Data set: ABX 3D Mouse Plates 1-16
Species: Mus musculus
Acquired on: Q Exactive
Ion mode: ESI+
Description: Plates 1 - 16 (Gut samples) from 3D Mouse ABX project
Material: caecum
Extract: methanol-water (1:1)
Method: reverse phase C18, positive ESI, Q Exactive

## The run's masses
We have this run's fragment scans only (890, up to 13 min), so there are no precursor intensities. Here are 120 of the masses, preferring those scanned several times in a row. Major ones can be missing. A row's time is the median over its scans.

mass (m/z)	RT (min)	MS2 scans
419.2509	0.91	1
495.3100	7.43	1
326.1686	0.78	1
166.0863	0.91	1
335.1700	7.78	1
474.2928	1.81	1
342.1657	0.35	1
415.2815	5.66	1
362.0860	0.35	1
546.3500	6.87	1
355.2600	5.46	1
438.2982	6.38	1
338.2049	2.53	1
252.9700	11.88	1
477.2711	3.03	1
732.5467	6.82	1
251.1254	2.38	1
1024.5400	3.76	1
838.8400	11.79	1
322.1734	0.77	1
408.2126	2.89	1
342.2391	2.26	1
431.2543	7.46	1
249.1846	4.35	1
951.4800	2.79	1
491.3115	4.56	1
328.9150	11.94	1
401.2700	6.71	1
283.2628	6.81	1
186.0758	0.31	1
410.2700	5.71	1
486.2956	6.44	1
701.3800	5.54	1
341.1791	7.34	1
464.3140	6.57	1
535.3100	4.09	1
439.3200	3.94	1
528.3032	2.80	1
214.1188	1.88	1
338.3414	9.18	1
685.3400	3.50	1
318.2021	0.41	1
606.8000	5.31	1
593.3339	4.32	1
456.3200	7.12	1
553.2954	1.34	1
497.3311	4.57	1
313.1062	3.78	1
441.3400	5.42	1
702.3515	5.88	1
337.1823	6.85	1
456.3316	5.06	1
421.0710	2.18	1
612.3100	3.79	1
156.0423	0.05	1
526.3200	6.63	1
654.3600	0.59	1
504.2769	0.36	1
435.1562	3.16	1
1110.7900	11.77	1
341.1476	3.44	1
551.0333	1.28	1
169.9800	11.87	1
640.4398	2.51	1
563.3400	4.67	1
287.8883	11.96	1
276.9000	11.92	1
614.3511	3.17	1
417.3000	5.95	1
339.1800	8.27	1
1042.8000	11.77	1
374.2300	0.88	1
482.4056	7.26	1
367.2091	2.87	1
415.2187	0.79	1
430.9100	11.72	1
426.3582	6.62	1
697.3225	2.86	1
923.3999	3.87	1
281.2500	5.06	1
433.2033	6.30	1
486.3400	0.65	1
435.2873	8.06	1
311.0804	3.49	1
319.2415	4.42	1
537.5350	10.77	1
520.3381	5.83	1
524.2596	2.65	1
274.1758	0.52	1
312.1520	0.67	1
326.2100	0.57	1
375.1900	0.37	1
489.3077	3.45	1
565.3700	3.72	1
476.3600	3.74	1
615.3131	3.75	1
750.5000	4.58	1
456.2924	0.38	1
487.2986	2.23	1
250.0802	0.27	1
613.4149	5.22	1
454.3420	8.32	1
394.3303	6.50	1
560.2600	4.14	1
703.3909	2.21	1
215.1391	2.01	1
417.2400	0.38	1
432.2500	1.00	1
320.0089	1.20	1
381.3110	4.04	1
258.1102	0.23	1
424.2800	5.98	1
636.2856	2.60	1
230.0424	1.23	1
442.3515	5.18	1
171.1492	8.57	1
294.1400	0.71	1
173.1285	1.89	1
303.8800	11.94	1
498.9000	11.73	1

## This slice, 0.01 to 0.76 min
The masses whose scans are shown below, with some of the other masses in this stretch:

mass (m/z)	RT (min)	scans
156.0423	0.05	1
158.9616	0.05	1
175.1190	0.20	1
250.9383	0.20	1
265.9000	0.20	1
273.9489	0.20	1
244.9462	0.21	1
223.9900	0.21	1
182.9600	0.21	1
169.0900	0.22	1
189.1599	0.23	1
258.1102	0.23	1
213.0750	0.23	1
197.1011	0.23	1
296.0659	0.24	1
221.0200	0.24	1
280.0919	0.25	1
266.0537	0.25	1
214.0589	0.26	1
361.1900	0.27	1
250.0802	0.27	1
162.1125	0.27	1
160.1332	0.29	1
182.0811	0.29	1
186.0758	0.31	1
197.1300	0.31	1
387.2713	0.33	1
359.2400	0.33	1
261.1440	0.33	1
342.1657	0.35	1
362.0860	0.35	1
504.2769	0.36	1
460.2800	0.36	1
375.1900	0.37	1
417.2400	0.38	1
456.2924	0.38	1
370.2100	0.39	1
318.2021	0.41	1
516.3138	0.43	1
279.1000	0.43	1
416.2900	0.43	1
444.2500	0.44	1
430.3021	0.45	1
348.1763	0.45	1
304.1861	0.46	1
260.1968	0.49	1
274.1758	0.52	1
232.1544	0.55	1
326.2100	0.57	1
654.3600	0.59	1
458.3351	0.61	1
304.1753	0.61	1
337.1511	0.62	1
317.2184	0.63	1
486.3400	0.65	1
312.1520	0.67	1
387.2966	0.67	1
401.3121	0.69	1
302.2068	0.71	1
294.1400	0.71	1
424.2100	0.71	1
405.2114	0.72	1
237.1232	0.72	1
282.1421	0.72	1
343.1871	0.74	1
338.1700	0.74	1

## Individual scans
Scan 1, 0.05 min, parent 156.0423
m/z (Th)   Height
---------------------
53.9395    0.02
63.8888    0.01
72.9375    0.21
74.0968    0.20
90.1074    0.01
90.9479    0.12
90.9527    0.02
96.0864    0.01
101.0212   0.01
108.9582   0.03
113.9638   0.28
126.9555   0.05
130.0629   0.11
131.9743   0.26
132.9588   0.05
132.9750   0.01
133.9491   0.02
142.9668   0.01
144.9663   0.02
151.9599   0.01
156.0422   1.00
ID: Reads as inorganic or metal-containing ion. This scan alone may not settle the call. (p = 0.77)

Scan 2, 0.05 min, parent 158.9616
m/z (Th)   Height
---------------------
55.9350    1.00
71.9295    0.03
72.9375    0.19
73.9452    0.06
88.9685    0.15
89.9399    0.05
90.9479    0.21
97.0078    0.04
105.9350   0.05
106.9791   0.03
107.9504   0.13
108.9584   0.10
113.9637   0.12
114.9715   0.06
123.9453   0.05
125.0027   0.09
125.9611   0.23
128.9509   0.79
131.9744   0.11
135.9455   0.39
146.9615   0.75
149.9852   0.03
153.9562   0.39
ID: Reads as salt cluster ion. (p = 0.80)

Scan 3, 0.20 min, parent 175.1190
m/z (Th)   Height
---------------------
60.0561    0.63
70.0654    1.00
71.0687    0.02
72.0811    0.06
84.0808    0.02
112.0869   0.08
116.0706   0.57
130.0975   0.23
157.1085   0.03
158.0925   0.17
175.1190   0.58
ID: C6H14N4O2, seen as [M+H]+. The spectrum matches Arginine, N=C(N)NCCCC(N)C(=O)O (MSI level 2). No standard was run, so an isomer is possible.
Fragment ions:
- 70.0654 C4H8N+ loss of C2H7N3O2
- 72.0811 C4H10N+ loss of C2H5N3O2
- 112.0869 C5H10N3+ loss of CH5NO2
- 116.0706 C5H10NO2+ (*CCCC(N)C(=O)O)
- 130.0975 C5H12N3O+ loss of CH3NO
- 157.1085 C6H13N4O+ loss of H2O
- 158.0925 C6H12N3O2+ loss of NH3
- 175.1190 C6H15N4O2+ precursor

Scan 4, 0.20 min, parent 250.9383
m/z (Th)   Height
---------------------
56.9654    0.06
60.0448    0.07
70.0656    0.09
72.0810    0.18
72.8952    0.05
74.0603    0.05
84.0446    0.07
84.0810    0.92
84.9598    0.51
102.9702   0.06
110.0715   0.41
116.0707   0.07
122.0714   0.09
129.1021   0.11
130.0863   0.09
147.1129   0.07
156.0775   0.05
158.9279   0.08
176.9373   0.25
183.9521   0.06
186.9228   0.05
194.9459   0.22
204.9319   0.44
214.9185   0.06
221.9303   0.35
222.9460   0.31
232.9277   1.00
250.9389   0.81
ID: Neutral losses: H2O to 232.9277, C2H2O3 to 176.9373.

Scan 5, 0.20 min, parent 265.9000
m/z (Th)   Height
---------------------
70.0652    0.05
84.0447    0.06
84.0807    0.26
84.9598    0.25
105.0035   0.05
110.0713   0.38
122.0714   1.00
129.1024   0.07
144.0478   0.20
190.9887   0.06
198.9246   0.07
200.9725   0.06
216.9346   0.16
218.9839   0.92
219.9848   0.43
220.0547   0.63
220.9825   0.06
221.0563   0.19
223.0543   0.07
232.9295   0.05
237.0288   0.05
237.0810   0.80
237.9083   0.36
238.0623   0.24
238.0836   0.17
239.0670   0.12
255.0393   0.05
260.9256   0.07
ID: Reads as inorganic or metal-containing ion. This scan alone may not settle the call. (p = 0.78)

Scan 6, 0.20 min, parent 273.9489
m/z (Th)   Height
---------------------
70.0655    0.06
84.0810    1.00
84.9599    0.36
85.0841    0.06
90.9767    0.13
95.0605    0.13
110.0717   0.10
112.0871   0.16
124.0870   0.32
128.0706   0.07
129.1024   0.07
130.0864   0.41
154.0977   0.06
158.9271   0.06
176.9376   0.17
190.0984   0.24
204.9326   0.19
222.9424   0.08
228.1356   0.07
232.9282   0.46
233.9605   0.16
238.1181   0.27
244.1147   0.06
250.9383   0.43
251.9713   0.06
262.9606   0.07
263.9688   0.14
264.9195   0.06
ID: Reads as inorganic or metal-containing ion. This scan alone may not settle the call. (p = 0.69)

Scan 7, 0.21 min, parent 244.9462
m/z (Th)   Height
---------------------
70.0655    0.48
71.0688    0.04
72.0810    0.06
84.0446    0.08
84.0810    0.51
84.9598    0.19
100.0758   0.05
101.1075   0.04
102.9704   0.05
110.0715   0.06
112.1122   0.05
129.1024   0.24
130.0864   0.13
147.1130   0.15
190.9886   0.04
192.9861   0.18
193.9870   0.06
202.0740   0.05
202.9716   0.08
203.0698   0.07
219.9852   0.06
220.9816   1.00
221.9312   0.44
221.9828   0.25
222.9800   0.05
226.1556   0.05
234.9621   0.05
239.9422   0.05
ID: Reads as inorganic or metal-containing ion. This scan alone may not settle the call. (p = 0.75)

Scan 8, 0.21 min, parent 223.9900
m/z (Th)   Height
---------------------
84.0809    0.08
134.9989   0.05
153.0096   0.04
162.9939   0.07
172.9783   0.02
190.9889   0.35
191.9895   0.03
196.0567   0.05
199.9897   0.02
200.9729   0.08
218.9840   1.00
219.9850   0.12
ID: Reads as metal adduct ion. (p = 0.58)

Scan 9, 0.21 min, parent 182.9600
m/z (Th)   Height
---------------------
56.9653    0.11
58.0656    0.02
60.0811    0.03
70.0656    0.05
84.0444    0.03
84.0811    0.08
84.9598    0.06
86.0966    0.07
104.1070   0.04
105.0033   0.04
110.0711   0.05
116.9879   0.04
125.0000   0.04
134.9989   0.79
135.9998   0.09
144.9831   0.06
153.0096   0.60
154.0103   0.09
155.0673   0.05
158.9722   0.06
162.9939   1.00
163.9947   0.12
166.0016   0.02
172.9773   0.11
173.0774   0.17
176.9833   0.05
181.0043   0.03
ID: Not annotated.

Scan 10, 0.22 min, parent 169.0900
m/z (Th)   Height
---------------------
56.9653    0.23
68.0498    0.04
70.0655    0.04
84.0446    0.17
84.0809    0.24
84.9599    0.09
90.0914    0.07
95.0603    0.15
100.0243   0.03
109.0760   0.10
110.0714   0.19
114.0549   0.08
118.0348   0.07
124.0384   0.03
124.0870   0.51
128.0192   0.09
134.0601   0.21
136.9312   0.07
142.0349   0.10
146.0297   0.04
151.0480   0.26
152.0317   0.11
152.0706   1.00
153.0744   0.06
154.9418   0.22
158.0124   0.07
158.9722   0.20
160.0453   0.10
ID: Low-mass fragments fit 90.0914 C4H12NO+.

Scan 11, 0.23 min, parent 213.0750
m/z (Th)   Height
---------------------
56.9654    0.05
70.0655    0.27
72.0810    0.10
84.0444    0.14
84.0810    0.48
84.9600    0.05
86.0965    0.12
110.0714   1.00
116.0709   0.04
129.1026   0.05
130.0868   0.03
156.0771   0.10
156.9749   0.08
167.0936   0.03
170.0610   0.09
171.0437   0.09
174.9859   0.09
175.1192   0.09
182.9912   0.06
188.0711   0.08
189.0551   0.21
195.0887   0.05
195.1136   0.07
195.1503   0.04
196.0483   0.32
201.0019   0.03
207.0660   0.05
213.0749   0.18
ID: Comes out with scan 3, and together they fit one molecule, C6H14N4O2, as [M+H]+ there and [M+K]+ here. [M+K]+ of C6H14N4O2; a weak lead is Arginine, NC(N)=NCCCC(N)C(=O)O or something close to it. This scan alone may not settle the call. (p = 0.54).
Possible structures for C6H14N4O2 [M+K]+ (probability):
- Arginine, NC(N)=NCCCC(N)C(=O)O (0.30)
- not listed (0.70)
Fragment ions:
- 70.0655 C4H8N+ loss of C2H6KN3O2
- 72.0810 C4H10N+ loss of C2H4KN3O2
- 84.0444 C4H6NO+ loss of C2H8KN3O
- 84.0810 C5H10N+ loss of CH4KN3O2
- 86.0965 C5H12N+ loss of CH2KN3O2
- 110.0714 C5H8N3+
- 116.0709 C5H10NO2+ loss of CH4KN3
- 129.1026 C6H13N2O+ loss of HKN2O
- 156.0771 C6H10N3O2+
- 196.0483 C6H11KN3O2+ loss of NH3
- 213.0749 C6H14KN4O2+ precursor

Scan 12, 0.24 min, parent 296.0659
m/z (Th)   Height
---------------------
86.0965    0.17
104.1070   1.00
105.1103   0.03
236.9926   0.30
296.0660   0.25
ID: Likely Glycero-3-phosphocholine, C[N+](C)(C)CCOP(=O)([O-])OCC(O)CO (C8H20NO6P, [M+K]+). (p = 0.87). Class: Glycerophospholipids.
Possible structures for C8H20NO6P [M+K]+ (probability):
- Glycero-3-phosphocholine, C[N+](C)(C)CCOP(=O)([O-])OCC(O)CO (0.87)
- not listed (0.13)
Fragment ions:
- 86.0965 C5H12N+
- 104.1070 C5H14NO+ choline
- 236.9926 C5H11KO6P+ (*CCOP(=O)([O-])OCC(O)CO)
- 296.0660 C8H20KNO6P+ precursor

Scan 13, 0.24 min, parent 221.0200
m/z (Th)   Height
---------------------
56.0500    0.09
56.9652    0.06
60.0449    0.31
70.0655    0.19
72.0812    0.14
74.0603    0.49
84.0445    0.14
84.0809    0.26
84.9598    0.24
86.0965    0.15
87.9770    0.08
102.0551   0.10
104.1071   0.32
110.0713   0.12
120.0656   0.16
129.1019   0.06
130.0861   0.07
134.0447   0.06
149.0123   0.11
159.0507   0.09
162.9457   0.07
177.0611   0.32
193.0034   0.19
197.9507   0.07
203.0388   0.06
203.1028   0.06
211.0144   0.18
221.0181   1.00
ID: Unassigned.

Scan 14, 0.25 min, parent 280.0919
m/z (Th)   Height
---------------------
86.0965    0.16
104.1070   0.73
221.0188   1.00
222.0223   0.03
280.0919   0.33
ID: Comes out with scan 12, and together they fit one molecule, C8H20NO6P, as [M+K]+ there and [M+Na]+ here. [M+Na]+ of C8H20NO6P: Glycero-3-phosphocholine, C[N+](C)(C)CCOP(=O)([O-])OCC(O)CO. (p = 0.98).
Possible structures for C8H20NO6P [M+Na]+ (probability):
- Glycero-3-phosphocholine, C[N+](C)(C)CCOP(=O)([O-])OCC(O)CO (0.98)
- not listed (0.02)
Fragment ions:
- 86.0965 C5H12N+ loss of C3H8NaO6P
- 104.1070 C5H14NO+ choline
- 221.0188 C5H11NaO6P+ (*CCOP(=O)([O-])OCC(O)CO)
- 280.0919 C8H20NNaO6P+ precursor

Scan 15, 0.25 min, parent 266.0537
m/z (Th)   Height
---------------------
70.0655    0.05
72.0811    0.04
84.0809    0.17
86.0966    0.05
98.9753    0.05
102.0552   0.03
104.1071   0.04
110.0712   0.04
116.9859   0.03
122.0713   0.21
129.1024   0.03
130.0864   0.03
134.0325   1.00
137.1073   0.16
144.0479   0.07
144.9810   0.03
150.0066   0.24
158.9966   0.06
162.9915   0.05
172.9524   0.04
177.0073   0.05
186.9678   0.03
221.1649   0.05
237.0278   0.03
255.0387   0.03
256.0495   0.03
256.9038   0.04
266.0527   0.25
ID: Ion C9H13KN3O4+, likely [M+K]+ of C9H13N3O4; structure open. (p = 0.77).
Possible structures for C9H13N3O4 [M+K]+ (probability):
- Deoxycytidine, N=c1ccn(C2CC(O)C(CO)O2)c(O)n1 (0.26)
- not listed (0.74)
Fragment ions:
- 70.0655 C4H8N+ loss of C5H5KN2O4
- 72.0811 C4H10N+ loss of C5H3KN2O4
- 84.0809 C5H10N+ loss of C4H3KN2O4
- 86.0966 C5H12N+ loss of C4HKN2O4
- 110.0712 C5H8N3+ loss of C4H5KO4
- 122.0713 C6H8N3+ loss of C3H5KO4
- 137.1073 C8H13N2+ loss of CKNO4
- 150.0066 C4H5KN3O+ loss of C5H8O3
- 158.9966 C6H4KN2O+ loss of C3H9NO3
- 162.9915 C5H4KN2O2+ loss of C4H9NO2
- 177.0073 C6H6KN2O2+ loss of C3H7NO2
- 266.0527 C9H13KN3O4+ precursor

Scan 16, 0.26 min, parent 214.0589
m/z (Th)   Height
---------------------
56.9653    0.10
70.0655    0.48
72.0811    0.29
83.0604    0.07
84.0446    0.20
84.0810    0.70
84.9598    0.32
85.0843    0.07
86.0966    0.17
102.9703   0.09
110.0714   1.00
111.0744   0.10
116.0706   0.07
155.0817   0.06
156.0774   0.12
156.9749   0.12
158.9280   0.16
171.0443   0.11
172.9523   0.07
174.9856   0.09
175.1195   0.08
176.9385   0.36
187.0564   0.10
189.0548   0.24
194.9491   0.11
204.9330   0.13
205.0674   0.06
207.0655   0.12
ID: [M+K]+ of C6H13N3O3; best candidate, uncertain: Citrulline, NC(=O)NCCCC(N)C(=O)O. (p = 0.55).
Possible structures for C6H13N3O3 [M+K]+ (probability):
- Citrulline, NC(=O)NCCCC(N)C(=O)O (0.55)
- not listed (0.45)
Fragment ions:
- 70.0655 C4H8N+ loss of C2H5KN2O3
- 72.0811 C4H10N+ loss of C2H3KN2O3
- 83.0604 C4H7N2+ loss of C2H6KNO3
- 84.0446 C4H6NO+ loss of C2H7KN2O2
- 84.0810 C5H10N+ loss of CH3KN2O3
- 86.0966 C5H12N+ loss of CHKN2O3
- 102.9703 C3KN2+
- 110.0714 C5H8N3+
- 116.0706 C5H10NO2+ loss of CH3KN2O
- 156.0774 C6H10N3O2+

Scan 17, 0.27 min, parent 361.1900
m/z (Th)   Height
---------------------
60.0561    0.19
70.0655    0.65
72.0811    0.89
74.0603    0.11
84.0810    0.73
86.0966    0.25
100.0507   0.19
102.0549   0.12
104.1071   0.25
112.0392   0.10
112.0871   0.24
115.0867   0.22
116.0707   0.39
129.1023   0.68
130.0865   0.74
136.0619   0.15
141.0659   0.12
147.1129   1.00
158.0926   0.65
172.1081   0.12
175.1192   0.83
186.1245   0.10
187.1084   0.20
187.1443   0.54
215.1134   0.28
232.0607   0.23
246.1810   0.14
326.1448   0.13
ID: Low-mass fragments fit 172.1081 C7H14N3O2+, 158.0926 C6H12N3O2+, 147.1129 C6H15N2O2+, 141.0659 C6H9N2O2+, 136.0619 C5H6N5+, 130.0865 C6H12NO2+, 129.1023 C6H13N2O+, 116.0707 C5H10NO2+, 115.0867 C5H11N2O+, 112.0871 C5H10N3+, 112.0392 C5H6NO2+, 104.1071 C5H14NO+, 102.0549 C4H8NO2+, 100.0507 C3H6N3O+, 86.0966 C5H12N+, 84.0810 C5H10N+, 74.0603 C3H8NO+, 72.0811 C4H10N+, 70.0655 C4H8N+. Candidate ion formulas, none certain: C15H29N4O4S+ 0.25.

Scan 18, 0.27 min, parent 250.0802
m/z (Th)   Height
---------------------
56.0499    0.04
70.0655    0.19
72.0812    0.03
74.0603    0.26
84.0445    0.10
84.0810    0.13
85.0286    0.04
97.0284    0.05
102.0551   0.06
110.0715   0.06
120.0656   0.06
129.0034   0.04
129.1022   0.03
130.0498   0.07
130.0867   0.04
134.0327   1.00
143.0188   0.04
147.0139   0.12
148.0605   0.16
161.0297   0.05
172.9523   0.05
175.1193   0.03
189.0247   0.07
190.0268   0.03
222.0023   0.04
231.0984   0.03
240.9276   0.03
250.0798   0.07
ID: Appears at about the same time as scan 15, and together they fit one molecule, C9H13N3O4, as [M+K]+ there and [M+Na]+ here. [M+Na]+ of C9H13N3O4; a weak lead is Deoxycytidine, N=c1ccn(C2CC(O)C(CO)O2)c(O)n1 or something close to it. This scan alone may not settle the call. (p = 0.54).
Possible structures for C9H13N3O4 [M+Na]+ (probability):
- Deoxycytidine, N=c1ccn(C2CC(O)C(CO)O2)c(O)n1 (0.42)
- CC1OC(n2ccc(N)nc2=O)C(O)C1O (0.04)
- not listed (0.54)
Fragment ions:
- 56.0499 C3H6N+ loss of C6H7N2NaO4
- 70.0655 C4H8N+ loss of C5H5N2NaO4
- 74.0603 C3H8NO+ loss of C6H5N2NaO3
- 84.0445 C4H6NO+ loss of C5H7N2NaO3
- 84.0810 C5H10N+ loss of C4H3N2NaO4
- 97.0284 C5H5O2+ loss of C4H8N3NaO2
- 102.0551 C4H8NO2+ loss of C5H5N2NaO2
- 110.0715 C5H8N3+ loss of C4H5NaO4
- 120.0656 C4H10NO3+ loss of C5H3N2NaO
- 130.0498 C5H8NO3+ loss of C4H5N2NaO
- 134.0327 C4H5N3NaO+ loss of C5H8O3
- 148.0605 C5H10NO4+ loss of C4H3N2Na
- 250.0798 C9H13N3NaO4+ precursor

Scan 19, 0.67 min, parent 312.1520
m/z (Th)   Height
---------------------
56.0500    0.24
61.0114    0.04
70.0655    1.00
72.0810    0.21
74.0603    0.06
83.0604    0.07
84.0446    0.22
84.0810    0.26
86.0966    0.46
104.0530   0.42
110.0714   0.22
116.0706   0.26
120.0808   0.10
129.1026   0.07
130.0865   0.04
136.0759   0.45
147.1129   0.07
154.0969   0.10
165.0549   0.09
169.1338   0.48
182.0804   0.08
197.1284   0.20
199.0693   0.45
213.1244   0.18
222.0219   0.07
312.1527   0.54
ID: Ion C12H23N3NaO5+, likely [M+Na]+ of C12H23N3O5; structure open. This ion alone may not settle the call. (p = 0.78).
Fragment ions:
- 56.0500 C3H6N+
- 70.0655 C4H8N+
- 72.0810 C4H10N+
- 74.0603 C3H8NO+
- 83.0604 C4H7N2+
- 84.0446 C4H6NO+
- 84.0810 C5H10N+
- 86.0966 C5H12N+
- 110.0714 C5H8N3+
- 116.0706 C5H10NO2+ loss of C7H13N2NaO3
- 120.0808 C8H10N+
- 129.1026 C6H13N2O+ loss of C6H10NNaO4
- 130.0865 C6H12NO2+ loss of C6H11N2NaO3
- 136.0759 C8H10NO+
- 147.1129 C6H15N2O2+ loss of C6H8NNaO3
- 165.0549 C9H9O3+
- 169.1338 C9H17N2O+ loss of C3H6NNaO4
- 197.1284 C10H17N2O2+ loss of C2H6NNaO3
- 199.0693 C6H12N2NaO4+ loss of C6H11NO
- 213.1244 C10H17N2O3+ loss of C2H6NNaO2
- 312.1527 C12H23N3NaO5+ precursor

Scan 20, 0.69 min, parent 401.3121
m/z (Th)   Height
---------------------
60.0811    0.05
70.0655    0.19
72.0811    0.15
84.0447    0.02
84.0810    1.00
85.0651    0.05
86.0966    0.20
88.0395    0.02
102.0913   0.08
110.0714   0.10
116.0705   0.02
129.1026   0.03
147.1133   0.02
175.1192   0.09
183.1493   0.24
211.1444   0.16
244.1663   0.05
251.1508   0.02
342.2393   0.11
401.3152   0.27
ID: Best ion formula, uncertain: C20H41N4O4+. (p = 0.74).
Fragment ions:
- 60.0811 C3H10N+
- 70.0655 C4H8N+
- 72.0811 C4H10N+
- 84.0810 C5H10N+
- 85.0651 C5H9O+
- 86.0966 C5H12N+
- 102.0913 C5H12NO+
- 110.0714 C5H8N3+
- 175.1192 C6H15N4O2+
- 183.1493 C10H19N2O+
- 211.1444 C11H19N2O2+ loss of C9H22N2O2
- 244.1663 C11H22N3O3+ loss of C9H19NO
- 342.2393 C17H32N3O4+ loss of C3H9N
- 401.3152 C20H41N4O4+ precursor

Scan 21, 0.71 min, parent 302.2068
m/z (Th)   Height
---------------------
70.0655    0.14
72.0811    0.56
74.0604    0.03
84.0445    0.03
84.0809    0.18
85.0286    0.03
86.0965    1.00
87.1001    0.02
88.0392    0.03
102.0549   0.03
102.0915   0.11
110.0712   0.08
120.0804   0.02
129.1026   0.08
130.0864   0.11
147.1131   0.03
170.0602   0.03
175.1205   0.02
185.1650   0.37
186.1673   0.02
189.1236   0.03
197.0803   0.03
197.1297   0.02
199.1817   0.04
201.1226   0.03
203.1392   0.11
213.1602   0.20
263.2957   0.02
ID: [M+H]+ of C14H27N3O4; a weak lead is Ile-Val-Ala, CCC(C)C(N)C(=O)NC(C(=O)NC(C)C(=O)O)C(C)C or something close to it. (p = 0.50).
Possible structures for C14H27N3O4 [M+H]+ (probability):
- Ile-Val-Ala, CCC(C)C(N)C(=O)NC(C(=O)NC(C)C(=O)O)C(C)C (0.24)
- Val-Ile-Ala, CCC(C)C(NC(=O)C(N)C(C)C)C(=O)NC(C)C(=O)O (0.04)
- Leu-Val-Ala, CC(C)CC(N)C(=O)NC(C(=O)NC(C)C(=O)O)C(C)C (0.03)
- not listed (0.69)
Fragment ions:
- 70.0655 C4H8N+
- 72.0811 C4H10N+
- 84.0809 C5H10N+
- 86.0965 C5H12N+
- 102.0915 C5H12NO+
- 110.0712 C5H8N3+ loss of C9H20O4
- 129.1026 C6H13N2O+ loss of C8H15NO3
- 130.0864 C6H12NO2+ loss of C8H16N2O2
- 185.1650 C10H21N2O+ loss of C4H7NO3
- 203.1392 C9H19N2O3+ loss of C5H9NO
- 213.1602 C11H21N2O2+ loss of C3H7NO2

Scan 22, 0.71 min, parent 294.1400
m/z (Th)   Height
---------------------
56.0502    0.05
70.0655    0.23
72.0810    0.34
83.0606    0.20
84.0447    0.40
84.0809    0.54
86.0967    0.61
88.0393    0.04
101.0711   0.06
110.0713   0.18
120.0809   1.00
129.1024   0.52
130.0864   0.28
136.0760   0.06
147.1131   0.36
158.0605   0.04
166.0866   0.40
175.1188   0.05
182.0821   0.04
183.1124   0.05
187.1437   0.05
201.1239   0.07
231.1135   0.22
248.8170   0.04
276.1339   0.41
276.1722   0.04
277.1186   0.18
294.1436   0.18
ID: Low-mass fragments fit 129.1024 C6H13N2O+, 110.0713 C5H8N3+, 101.0711 C4H9N2O+, 86.0967 C5H12N+, 84.0809 C5H10N+, 84.0447 C4H6NO+, 83.0606 C4H7N2+, 72.0810 C4H10N+, 70.0655 C4H8N+.

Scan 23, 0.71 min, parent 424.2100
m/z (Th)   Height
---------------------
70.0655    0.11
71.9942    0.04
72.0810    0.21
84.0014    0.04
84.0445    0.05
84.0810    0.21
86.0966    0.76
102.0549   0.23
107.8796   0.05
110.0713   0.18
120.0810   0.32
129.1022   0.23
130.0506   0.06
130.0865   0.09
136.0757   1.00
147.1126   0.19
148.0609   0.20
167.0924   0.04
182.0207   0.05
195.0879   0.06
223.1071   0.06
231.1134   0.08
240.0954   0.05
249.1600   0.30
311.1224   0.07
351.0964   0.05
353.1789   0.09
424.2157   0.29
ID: Best ion formula, uncertain: C20H30N3O7+. This scan alone may not settle the call. (p = 0.64).
Possible structures for C20H29N3O7 [M+H]+ (probability):
- Ile-Tyr-Glu, CCC(C)C(N)C(=O)NC(Cc1ccc(O)cc1)C(=O)NC(CCC(=O)O)C(=O)O (0.23)
- Leu-Tyr-Glu, CC(C)CC(N)C(=O)NC(Cc1ccc(O)cc1)C(=O)NC(CCC(=O)O)C(=O)O (0.04)
- not listed (0.73)
Fragment ions:
- 70.0655 C4H8N+
- 72.0810 C4H10N+
- 84.0445 C4H6NO+
- 84.0810 C5H10N+
- 86.0966 C5H12N+
- 102.0549 C4H8NO2+
- 110.0713 C5H8N3+
- 120.0810 C8H10N+
- 129.1022 C6H13N2O+
- 130.0506 C5H8NO3+
- 130.0865 C6H12NO2+
- 136.0757 C8H10NO+
- 147.1126 C6H15N2O2+
- 148.0609 C5H10NO4+
- 167.0924 C6H15O5+
- 182.0207 C6H4N3O4+
- 223.1071 C11H15N2O3+
- 231.1134 C13H15N2O2+ loss of C7H15NO5
- 249.1600 C14H21N2O2+ loss of C6H9NO5

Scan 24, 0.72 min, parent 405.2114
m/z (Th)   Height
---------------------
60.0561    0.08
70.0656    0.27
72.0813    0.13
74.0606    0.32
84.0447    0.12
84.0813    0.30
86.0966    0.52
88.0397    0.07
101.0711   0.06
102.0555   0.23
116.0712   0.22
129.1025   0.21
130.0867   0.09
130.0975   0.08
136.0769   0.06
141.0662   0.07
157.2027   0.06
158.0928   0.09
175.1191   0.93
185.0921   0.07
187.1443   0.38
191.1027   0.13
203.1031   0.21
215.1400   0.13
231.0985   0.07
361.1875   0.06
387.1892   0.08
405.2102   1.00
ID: Ion C15H29N6O7+, likely [M+H]+ of C15H28N6O7; structure open. (p = 0.87). Class: Polypeptides.
Possible structures for C15H28N6O7 [M+H]+ (probability):
- Thr-Glu-Arg, CC(O)C(N)C(=O)NC(CCC(=O)O)C(=O)NC(CCCN=C(N)N)C(=O)O (0.50)
- not listed (0.50)
Fragment ions:
- 70.0656 C4H8N+
- 72.0813 C4H10N+
- 74.0606 C3H8NO+
- 84.0447 C4H6NO+
- 84.0813 C5H10N+
- 86.0966 C5H12N+
- 88.0397 C3H6NO2+
- 101.0711 C4H9N2O+
- 102.0555 C4H8NO2+
- 116.0712 C5H10NO2+
- 129.1025 C6H13N2O+
- 130.0867 C6H12NO2+
- 130.0975 C5H12N3O+
- 141.0662 C6H9N2O2+
- 158.0928 C6H12N3O2+
- 175.1191 C6H15N4O2+
- 185.0921 C8H13N2O3+
- 187.1443 C9H19N2O2+
- 191.1027 C7H15N2O4+
- 203.1031 C8H15N2O4+
- 215.1400 C10H19N2O3+ loss of C5H10N4O4
- 231.0985 C9H15N2O5+ loss of C6H14N4O2
- 405.2102 C15H29N6O7+ precursor

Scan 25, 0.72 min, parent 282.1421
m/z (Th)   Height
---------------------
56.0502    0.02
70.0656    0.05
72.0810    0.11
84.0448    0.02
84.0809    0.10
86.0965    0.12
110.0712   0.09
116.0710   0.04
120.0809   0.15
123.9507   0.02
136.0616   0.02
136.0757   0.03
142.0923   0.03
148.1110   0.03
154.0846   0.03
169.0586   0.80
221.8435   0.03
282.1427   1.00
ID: Ion C11H21N3NaO4+, likely [M+Na]+ of C11H21N3O4; structure open. This scan alone may not settle the call. (p = 0.80).
Fragment ions:
- 70.0656 C4H8N+
- 72.0810 C4H10N+
- 84.0809 C5H10N+ loss of C6H11N2NaO4
- 86.0965 C5H12N+ loss of C6H9N2NaO4
- 110.0712 C5H8N3+ loss of C6H13NaO4
- 116.0710 C5H10NO2+ loss of C6H11N2NaO2
- 120.0809 C8H10N+
- 169.0586 C5H10N2NaO3+ loss of C6H11NO
- 282.1427 C11H21N3NaO4+ precursor

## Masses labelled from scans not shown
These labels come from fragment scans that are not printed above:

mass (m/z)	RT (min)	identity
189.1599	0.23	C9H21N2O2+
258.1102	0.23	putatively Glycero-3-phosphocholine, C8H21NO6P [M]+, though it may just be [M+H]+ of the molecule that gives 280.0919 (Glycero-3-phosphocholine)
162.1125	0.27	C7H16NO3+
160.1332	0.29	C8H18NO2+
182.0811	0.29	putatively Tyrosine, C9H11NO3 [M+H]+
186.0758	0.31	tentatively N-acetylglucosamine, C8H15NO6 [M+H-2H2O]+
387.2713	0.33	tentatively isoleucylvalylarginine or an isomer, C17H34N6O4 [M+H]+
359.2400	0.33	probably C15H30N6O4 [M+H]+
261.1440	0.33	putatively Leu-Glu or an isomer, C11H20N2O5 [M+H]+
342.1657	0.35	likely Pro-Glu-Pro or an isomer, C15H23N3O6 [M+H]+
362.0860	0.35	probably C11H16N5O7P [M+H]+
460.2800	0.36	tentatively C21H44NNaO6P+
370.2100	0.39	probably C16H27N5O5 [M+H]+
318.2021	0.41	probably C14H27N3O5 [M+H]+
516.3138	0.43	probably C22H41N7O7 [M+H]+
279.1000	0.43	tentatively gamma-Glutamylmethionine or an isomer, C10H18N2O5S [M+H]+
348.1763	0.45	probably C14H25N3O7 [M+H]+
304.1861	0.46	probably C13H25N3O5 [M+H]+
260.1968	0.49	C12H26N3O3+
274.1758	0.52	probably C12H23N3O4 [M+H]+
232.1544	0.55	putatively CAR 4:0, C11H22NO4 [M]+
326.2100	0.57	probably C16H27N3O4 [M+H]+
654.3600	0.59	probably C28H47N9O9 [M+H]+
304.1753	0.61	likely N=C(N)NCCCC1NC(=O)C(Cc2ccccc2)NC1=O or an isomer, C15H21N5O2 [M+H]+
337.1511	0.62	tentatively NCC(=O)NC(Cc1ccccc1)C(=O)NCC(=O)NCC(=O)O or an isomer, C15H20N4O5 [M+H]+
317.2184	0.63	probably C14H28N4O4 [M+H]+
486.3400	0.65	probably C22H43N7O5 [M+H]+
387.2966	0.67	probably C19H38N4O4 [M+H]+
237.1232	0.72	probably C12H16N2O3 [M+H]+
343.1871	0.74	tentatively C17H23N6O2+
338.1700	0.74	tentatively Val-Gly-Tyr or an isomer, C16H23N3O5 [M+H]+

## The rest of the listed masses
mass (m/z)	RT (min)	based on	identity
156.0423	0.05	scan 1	probably an inorganic or metal-containing ion
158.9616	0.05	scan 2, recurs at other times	probably a salt cluster ion (perhaps background, or a peak's tail)
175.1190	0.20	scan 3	putatively Arginine, C6H14N4O2 [M+H]+
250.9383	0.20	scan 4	unassigned
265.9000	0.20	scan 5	probably an inorganic or metal-containing ion
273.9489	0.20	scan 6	probably an inorganic or metal-containing ion
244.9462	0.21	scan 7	probably an inorganic or metal-containing ion
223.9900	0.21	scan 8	probably a metal adduct ion
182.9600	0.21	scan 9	unassigned
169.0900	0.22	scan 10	unassigned
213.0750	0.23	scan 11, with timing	probably [M+K]+ of the molecule that gives 175.1190 (putatively Arginine)
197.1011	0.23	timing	probably [M+Na]+ of the molecule that gives 175.1190 (putatively Arginine)
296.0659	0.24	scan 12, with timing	probably [M+K]+ of the molecule that gives 280.0919 (Glycero-3-phosphocholine)
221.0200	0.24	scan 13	unassigned
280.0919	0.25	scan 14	Glycero-3-phosphocholine, C8H20NO6P [M+Na]+
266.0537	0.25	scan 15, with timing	probably [M+K]+ of the molecule that gives 250.0802 (tentatively Deoxycytidine or an isomer)
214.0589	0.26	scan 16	tentatively Citrulline, C6H13N3O3 [M+K]+
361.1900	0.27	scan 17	unassigned
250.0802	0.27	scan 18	tentatively Deoxycytidine or an isomer, C9H13N3O4 [M+Na]+
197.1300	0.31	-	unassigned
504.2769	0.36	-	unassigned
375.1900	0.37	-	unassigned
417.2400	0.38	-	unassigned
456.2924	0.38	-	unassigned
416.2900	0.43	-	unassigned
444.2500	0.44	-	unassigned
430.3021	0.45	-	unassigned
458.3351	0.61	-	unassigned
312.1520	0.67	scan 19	probably C12H23N3O5 [M+Na]+
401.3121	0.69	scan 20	tentatively C20H41N4O4+
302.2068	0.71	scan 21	tentatively Ile-Val-Ala or an isomer, C14H27N3O4 [M+H]+
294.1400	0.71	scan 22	unassigned
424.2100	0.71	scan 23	tentatively C20H30N3O7+
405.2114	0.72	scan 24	probably C15H28N6O7 [M+H]+
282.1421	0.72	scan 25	probably C11H21N3O4 [M+Na]+

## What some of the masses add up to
- At 0.20 min, 3 masses probably come from one molecule, putatively Arginine (C6H14N4O2): 175.1190 [M+H]+, 197.1011 [M+Na]+ and 213.0750 [M+K]+.
- At 0.25 min, 2 masses probably come from one molecule, Glycero-3-phosphocholine (C8H20NO6P): 280.0919 [M+Na]+ and 296.0659 [M+K]+.
- At 0.27 min, 2 masses probably come from one molecule, tentatively Deoxycytidine or an isomer (C9H13N3O4): 250.0802 [M+Na]+ and 266.0537 [M+K]+.